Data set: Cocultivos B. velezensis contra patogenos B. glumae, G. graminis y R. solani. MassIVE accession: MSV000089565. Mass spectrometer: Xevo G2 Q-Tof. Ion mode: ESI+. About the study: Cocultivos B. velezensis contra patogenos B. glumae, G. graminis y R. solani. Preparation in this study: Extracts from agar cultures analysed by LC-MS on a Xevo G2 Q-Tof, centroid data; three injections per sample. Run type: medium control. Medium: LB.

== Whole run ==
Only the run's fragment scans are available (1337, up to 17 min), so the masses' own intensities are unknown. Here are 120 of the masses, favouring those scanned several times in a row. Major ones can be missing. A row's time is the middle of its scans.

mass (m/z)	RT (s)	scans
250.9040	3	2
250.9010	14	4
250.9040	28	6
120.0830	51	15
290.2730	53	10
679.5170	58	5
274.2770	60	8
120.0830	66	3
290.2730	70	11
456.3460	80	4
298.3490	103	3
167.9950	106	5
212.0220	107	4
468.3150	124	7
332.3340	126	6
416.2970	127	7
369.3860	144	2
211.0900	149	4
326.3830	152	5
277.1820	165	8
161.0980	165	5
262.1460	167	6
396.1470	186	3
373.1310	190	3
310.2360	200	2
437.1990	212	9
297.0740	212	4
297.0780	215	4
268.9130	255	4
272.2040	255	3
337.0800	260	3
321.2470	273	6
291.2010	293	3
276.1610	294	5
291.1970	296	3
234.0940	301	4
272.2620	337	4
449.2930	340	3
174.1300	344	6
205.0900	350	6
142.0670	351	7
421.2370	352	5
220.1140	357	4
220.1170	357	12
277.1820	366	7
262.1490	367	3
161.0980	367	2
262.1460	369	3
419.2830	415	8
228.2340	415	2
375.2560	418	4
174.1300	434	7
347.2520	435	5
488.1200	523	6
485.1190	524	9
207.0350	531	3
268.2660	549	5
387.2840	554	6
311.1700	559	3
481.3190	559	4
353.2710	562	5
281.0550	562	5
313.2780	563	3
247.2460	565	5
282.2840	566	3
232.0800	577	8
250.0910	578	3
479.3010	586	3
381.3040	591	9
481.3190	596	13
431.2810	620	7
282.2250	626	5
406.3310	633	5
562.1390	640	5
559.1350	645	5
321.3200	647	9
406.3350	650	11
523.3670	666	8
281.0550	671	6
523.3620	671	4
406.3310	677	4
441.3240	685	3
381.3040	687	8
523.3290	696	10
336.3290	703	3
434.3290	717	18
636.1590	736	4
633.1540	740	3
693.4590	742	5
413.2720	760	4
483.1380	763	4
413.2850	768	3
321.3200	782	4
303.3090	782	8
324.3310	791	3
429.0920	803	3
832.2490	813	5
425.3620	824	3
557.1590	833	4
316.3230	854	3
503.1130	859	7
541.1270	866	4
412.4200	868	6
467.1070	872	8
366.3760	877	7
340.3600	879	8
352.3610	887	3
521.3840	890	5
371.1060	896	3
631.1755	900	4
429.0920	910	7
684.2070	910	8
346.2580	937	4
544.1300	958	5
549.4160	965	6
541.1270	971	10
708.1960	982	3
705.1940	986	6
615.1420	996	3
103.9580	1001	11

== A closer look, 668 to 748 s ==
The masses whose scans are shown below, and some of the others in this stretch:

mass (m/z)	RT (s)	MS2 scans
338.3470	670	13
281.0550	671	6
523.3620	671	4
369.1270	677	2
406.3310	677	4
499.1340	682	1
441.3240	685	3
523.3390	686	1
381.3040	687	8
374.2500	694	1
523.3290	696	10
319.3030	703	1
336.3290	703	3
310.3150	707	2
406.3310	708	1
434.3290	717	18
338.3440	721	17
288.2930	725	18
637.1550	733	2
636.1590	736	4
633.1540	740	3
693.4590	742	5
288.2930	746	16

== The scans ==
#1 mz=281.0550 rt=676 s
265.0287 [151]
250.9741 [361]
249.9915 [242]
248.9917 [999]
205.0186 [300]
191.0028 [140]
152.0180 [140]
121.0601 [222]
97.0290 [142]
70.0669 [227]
Low-mass fragments fit 97.0290 C5H5O2+.

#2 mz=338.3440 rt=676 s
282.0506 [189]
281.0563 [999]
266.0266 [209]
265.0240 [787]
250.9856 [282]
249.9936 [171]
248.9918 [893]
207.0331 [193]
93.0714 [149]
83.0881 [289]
Composition C22H44NO+; not identified further. A better scan would help confirm this. Much of the strong signal is not assigned to this ion.

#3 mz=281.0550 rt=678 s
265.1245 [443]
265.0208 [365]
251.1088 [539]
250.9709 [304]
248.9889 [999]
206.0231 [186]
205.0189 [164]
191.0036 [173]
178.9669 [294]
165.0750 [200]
Mass differences fit C2H5NO2 to 206.0231.

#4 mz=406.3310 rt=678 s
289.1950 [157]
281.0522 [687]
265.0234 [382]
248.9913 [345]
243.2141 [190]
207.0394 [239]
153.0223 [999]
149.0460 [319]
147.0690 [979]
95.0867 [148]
Low-mass fragments fit 95.0867 C7H11+.

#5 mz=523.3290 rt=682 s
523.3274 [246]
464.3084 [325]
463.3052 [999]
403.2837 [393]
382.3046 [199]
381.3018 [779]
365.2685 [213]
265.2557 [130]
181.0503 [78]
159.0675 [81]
[M+Na]+ of C27H48O8; a weak lead is 2,3-diacetyloxypropyl 12-acetyloxyoctadecanoate, CCCCCCC(CCCCCCCCCCC(=O)OCC(COC(C)=O)OC(C)=O)OC(C)=O or something close to it. Estimated probability 0.51.
Possible structures for C27H48O8 [M+Na]+ (probability):
- 2,3-diacetyloxypropyl 12-acetyloxyoctadecanoate, CCCCCCC(CCCCCCCCCCC(=O)OCC(COC(C)=O)OC(C)=O)OC(C)=O, p=0.37
- 1,3-diacetyloxypropan-2-yl 12-acetyloxyoctadecanoate, CCCCCCC(CCCCCCCCCCC(=O)OC(COC(C)=O)COC(C)=O)OC(C)=O, p=0.07
- CCCCCCCC(CCCCCCCCCC(=O)OCC(COC(C)=O)OC(C)=O)OC(C)=O, p=0.06
- 2,3-diacetyloxypropyl 3-acetyloxyoctadecanoate, CCCCCCCCCCCCCCCC(CC(=O)OCC(COC(C)=O)OC(C)=O)OC(C)=O, p=0.03
- something else, p=0.47
Peaks:
- 181.0503 C9H9O4+
- 265.2557 C18H33O+
- 365.2685 C20H38NaO4+ (C7H10O4 lost)
- 403.2837 C23H40NaO4+ (C4H8O4 lost)
- 463.3052 C25H44NaO6+ (C2H4O2 lost)
- 523.3274 precursor

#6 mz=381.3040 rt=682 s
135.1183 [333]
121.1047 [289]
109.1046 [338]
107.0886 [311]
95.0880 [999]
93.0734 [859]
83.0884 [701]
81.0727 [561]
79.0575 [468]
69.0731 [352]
Ion C23H41O4+, likely [M+H]+ of C23H40O4; structure open. Much of the strong signal is not assigned to this ion.

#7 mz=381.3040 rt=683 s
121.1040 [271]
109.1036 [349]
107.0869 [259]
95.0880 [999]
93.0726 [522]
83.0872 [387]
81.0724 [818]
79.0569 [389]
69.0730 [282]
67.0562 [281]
Ion C23H41O4+, likely [M+H]+ of C23H40O4; structure open. Much of the strong signal is not assigned to this ion.

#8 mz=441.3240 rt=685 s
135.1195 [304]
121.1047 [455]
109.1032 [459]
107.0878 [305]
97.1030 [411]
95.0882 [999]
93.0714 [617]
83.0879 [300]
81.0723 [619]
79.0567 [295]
Composition C25H45O6+; not identified further. A better scan would help confirm this. Much of the strong signal is not assigned to this ion.

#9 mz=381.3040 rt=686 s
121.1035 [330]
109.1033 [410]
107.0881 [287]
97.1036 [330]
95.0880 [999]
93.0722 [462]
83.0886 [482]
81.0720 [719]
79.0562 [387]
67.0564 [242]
Ion C23H41O4+, likely [M+H]+ of C23H40O4; structure open. Much of the strong signal is not assigned to this ion.

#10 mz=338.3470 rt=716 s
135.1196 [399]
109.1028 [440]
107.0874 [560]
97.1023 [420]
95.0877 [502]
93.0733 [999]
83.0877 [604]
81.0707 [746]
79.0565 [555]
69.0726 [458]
Low-mass fragments fit 97.1023 C7H13+, 81.0707 C6H9+.

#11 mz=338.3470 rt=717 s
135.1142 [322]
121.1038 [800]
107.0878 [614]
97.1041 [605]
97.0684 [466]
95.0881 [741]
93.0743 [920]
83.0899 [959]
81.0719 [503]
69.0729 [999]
Unassigned.

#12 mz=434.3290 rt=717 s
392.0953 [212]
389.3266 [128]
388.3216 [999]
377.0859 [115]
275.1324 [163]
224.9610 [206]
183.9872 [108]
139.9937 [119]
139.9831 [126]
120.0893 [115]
Ion formula probably C26H44NO4+.

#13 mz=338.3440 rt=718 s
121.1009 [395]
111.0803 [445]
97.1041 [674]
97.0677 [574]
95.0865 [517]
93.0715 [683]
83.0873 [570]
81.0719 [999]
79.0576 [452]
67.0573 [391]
Ion C22H44NO+, likely [M+H]+ of C22H43NO; structure open. Much of the strong signal is not assigned to this ion.

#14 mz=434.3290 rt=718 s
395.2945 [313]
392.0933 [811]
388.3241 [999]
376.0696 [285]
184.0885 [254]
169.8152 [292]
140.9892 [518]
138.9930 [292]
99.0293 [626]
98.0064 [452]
Ion formula probably C26H44NO4+. Much of the strong signal is not assigned to this ion.

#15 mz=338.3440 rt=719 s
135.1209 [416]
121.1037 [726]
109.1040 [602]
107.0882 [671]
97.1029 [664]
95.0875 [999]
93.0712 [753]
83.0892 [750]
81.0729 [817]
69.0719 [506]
Composition C22H44NO+; not identified further. Much of the strong signal is not assigned to this ion.

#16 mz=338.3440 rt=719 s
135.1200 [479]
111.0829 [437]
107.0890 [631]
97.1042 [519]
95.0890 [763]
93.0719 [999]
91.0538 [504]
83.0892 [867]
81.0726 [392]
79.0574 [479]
Ion C22H44NO+, likely [M+H]+ of C22H43NO; structure open. Much of the strong signal is not assigned to this ion.

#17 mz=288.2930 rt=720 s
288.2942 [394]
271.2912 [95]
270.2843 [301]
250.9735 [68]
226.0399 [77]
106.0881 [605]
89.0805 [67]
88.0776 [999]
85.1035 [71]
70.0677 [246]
Ion formula probably C17H38NO2+. A better scan would help confirm this. Much of the strong signal is not assigned to this ion.

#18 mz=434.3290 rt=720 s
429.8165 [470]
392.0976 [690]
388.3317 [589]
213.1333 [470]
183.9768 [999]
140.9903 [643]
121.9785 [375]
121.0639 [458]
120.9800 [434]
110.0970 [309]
Ion formula probably C26H44NO4+. A better scan would help confirm this. Much of the strong signal is not assigned to this ion.

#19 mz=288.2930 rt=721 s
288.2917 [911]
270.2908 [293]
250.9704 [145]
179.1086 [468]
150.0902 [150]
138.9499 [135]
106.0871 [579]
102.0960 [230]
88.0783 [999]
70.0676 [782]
Ion formula probably C17H38NO2+. Much of the strong signal is not assigned to this ion.

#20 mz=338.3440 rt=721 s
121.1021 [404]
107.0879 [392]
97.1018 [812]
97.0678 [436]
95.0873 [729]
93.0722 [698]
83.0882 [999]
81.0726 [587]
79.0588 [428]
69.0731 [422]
Ion C22H44NO+, likely [M+H]+ of C22H43NO; structure open. Much of the strong signal is not assigned to this ion.

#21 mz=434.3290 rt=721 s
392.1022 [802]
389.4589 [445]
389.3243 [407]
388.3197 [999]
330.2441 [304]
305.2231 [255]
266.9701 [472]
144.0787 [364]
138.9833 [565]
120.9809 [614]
Ion formula probably C26H44NO4+. Much of the strong signal is not assigned to this ion.

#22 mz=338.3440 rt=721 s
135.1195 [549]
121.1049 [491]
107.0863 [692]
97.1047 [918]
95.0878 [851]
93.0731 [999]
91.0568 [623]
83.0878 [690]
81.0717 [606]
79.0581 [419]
Composition C22H44NO+; not identified further. Much of the strong signal is not assigned to this ion.

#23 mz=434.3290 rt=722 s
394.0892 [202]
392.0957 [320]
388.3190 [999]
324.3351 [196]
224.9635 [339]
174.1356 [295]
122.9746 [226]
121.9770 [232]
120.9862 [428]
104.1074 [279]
Ion formula probably C26H44NO4+. A better scan would help confirm this. Much of the strong signal is not assigned to this ion.

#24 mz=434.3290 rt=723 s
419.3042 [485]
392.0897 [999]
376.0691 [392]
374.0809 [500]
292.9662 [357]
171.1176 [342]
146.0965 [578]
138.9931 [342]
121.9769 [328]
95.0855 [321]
Ion formula probably C26H44NO4+. A better scan would help confirm this. Much of the strong signal is not assigned to this ion.

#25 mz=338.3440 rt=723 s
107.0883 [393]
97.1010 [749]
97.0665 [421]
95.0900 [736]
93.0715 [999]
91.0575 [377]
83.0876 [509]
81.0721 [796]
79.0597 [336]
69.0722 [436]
Composition C22H44NO+; not identified further. Much of the strong signal is not assigned to this ion.

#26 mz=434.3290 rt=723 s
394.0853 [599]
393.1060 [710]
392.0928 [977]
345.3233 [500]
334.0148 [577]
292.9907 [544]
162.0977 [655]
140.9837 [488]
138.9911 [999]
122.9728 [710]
Ion formula probably C26H44NO4+. Much of the strong signal is not assigned to this ion.

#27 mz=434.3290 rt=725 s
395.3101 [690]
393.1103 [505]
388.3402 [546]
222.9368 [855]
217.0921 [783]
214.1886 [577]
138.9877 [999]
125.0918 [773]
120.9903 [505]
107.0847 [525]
Ion formula probably C26H44NO4+. A better scan would help confirm this. Much of the strong signal is not assigned to this ion.

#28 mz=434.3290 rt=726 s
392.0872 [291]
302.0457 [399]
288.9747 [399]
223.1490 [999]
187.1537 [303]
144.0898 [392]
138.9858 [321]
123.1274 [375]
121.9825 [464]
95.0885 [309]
Ion formula probably C26H44NO4+. Much of the strong signal is not assigned to this ion.

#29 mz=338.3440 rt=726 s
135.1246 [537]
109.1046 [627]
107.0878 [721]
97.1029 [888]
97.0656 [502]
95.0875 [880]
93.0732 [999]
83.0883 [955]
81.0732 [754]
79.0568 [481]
Ion C22H44NO+, likely [M+H]+ of C22H43NO; structure open. Much of the strong signal is not assigned to this ion.

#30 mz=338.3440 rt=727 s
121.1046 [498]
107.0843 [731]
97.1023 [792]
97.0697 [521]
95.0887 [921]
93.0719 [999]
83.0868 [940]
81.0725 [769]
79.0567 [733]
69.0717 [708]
Ion C22H44NO+, likely [M+H]+ of C22H43NO; structure open. Much of the strong signal is not assigned to this ion.

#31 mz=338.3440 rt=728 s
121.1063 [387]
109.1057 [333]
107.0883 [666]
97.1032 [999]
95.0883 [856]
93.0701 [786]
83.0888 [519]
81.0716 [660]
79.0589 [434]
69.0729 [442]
Ion C22H44NO+, likely [M+H]+ of C22H43NO; structure open. Much of the strong signal is not assigned to this ion.

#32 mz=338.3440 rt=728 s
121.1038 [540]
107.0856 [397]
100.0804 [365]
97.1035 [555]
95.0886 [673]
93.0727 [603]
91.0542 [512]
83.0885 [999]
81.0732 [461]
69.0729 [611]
Composition C22H44NO+; not identified further. Much of the strong signal is not assigned to this ion.

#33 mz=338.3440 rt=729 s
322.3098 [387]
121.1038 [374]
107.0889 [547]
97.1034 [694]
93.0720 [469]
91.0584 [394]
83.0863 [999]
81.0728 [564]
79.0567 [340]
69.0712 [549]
Composition C22H44NO+; not identified further. A better scan would help confirm this. Much of the strong signal is not assigned to this ion.

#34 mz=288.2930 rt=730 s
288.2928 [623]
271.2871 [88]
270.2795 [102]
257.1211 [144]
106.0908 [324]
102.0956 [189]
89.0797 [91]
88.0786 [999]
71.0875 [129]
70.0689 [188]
Ion formula probably C17H38NO2+. Much of the strong signal is not assigned to this ion.

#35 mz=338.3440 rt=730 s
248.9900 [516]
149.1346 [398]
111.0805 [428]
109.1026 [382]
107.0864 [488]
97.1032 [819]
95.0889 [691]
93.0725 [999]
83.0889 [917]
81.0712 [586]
Ion C22H44NO+, likely [M+H]+ of C22H43NO; structure open. Much of the strong signal is not assigned to this ion.

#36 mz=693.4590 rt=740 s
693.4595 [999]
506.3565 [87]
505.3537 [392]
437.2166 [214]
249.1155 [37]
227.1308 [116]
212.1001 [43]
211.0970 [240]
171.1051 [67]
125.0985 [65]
Ion formula probably C37H66NaO10+.
Peaks:
- 211.0970 C11H15O4+
- 437.2166 C21H34NaO8+
- 693.4595 precursor

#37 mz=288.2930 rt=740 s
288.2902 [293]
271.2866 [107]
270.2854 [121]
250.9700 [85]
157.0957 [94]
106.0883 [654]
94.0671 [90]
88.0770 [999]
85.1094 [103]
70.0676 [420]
Ion formula probably C17H38NO2+.

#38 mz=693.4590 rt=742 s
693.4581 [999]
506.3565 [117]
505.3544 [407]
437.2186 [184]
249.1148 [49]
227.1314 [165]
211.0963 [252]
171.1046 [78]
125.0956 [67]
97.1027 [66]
Ion formula probably C37H66NaO10+.
Peaks:
- 97.1027 C7H13+
- 125.0956 C6H14NaO+
- 211.0963 C9H16NaO4+
- 249.1148 C14H17O4+
- 437.2186 C21H34NaO8+
- 693.4581 precursor

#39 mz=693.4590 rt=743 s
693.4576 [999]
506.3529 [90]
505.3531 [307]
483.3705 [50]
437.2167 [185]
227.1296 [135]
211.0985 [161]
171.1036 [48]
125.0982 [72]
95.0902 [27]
Ion formula probably C37H66NaO10+.
Peaks:
- 171.1036 C9H15O3+
- 211.0985 C11H15O4+
- 227.1296 C12H19O4+
- 437.2167 C21H34NaO8+
- 505.3531 C28H50NaO6+ (C9H16O4 lost)
- 693.4576 precursor

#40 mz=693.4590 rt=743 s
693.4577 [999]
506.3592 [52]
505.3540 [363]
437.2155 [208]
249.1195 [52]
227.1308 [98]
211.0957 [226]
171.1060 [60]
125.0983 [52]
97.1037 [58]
Ion formula probably C37H66NaO10+.
Peaks:
- 211.0957 C9H16NaO4+
- 693.4577 precursor

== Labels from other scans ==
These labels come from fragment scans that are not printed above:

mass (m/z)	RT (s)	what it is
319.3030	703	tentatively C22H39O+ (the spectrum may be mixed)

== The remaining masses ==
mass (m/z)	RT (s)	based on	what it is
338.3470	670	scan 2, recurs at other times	probably C22H44NO+ (the spectrum may be mixed) (perhaps background, or a peak's tail)
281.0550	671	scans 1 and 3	no label
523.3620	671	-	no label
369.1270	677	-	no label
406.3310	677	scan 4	no label
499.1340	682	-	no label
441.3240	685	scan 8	probably C25H45O6+ (the spectrum may be mixed)
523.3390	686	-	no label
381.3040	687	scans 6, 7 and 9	probably C23H40O4 [M+H]+ (the spectrum may be mixed)
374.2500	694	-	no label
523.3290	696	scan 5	tentatively 2,3-diacetyloxypropyl 12-acetyloxyoctadecanoate or an isomer, C27H48O8 [M+Na]+
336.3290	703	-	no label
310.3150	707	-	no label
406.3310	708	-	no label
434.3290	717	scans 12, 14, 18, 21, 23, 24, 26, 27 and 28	tentatively C26H44NO4+
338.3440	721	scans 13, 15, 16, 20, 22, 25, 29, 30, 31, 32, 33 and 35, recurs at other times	probably C22H43NO [M+H]+ (the spectrum may be mixed) (perhaps background, or a peak's tail)
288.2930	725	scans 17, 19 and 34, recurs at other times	tentatively C17H38NO2+ (the spectrum may be mixed) (perhaps background, or a peak's tail)
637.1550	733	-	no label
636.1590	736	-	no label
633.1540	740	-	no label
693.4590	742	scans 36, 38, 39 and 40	tentatively C37H66NaO10+
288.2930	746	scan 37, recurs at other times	tentatively C17H38NO2+ (perhaps background, or a peak's tail)